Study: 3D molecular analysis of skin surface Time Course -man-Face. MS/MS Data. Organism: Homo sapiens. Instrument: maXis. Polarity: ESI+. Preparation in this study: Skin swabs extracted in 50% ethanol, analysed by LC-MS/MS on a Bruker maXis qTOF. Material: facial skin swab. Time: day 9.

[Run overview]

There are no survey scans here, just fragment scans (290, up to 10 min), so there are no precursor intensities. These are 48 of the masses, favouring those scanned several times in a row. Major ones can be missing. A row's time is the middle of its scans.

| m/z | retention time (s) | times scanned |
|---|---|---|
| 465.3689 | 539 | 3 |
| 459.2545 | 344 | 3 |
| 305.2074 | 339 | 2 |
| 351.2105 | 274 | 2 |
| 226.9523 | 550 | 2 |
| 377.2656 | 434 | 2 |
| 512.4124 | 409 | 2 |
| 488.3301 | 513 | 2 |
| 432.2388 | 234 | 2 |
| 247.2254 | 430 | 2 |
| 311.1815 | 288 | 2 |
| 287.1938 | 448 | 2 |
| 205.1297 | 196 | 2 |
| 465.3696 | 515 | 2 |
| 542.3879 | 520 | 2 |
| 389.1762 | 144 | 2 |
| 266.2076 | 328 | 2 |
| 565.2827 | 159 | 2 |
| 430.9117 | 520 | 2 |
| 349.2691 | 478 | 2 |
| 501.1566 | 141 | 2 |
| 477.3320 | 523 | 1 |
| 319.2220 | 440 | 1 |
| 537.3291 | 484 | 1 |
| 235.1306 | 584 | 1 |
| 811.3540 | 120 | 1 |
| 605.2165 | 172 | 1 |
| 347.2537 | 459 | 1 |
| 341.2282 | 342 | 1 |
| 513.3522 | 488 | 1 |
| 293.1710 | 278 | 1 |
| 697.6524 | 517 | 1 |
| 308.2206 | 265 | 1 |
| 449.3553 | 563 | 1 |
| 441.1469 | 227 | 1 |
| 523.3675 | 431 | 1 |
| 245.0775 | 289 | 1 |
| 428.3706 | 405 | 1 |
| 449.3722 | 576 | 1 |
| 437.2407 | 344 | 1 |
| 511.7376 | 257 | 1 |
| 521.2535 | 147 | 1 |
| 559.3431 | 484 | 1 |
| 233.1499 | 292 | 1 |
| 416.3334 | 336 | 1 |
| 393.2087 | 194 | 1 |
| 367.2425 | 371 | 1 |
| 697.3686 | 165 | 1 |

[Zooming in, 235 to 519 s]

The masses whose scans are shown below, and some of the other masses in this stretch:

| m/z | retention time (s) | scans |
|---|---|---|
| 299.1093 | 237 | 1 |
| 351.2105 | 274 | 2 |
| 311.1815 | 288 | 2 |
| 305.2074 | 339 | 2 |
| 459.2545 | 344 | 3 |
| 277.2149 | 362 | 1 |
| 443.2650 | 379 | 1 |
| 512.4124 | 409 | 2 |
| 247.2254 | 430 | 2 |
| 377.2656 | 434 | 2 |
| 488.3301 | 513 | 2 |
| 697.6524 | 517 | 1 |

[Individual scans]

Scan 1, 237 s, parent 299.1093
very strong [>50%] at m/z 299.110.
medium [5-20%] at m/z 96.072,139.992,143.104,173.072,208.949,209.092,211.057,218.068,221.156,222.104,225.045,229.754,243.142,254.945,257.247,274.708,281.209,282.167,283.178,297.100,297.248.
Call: Tentative composition C12H20NaO7+.

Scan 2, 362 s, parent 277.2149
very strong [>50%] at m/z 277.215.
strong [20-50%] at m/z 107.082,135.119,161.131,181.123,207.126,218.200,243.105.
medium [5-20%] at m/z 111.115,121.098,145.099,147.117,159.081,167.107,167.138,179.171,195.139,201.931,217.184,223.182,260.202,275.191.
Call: Tentative composition C16H30NaO2+. Another ion of the same compound would help confirm this.

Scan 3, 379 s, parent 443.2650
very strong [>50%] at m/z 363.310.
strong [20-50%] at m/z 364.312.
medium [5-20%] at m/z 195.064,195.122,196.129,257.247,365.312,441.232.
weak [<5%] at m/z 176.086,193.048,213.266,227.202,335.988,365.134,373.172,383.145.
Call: Neutral losses: SO3 to 363.310. [M+H]+ of C20H42O8S; probably CCCCCCCCCCCCOCCOCCOCCOCCOS(=O)(=O)O or a near isomer. Estimated probability 0.72. Class: Organic sulfuric acids and derivatives.

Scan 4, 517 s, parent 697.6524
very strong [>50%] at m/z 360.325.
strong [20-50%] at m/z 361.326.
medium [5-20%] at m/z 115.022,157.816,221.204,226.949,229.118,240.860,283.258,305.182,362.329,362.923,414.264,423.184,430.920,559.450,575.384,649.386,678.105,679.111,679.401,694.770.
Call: Tentative composition C44H86N2NaO2+. Another ion of the same compound would help confirm this. Much of the strong signal is not assigned to this ion.

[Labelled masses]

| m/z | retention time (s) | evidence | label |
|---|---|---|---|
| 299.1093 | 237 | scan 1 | tentatively C12H20NaO7+ |
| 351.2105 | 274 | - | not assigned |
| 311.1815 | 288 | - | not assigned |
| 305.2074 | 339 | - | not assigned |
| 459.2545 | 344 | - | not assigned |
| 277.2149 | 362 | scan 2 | tentatively C16H30NaO2+ |
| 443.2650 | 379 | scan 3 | likely CCCCCCCCCCCCOCCOCCOCCOCCOS(=O)(=O)O or an isomer, C20H42O8S [M+H]+, usually a lab contaminant |
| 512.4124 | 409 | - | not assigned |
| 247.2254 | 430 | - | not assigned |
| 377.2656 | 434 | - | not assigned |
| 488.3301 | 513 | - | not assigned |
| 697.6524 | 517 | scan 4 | tentatively C44H86N2NaO2+ (the spectrum may be mixed) |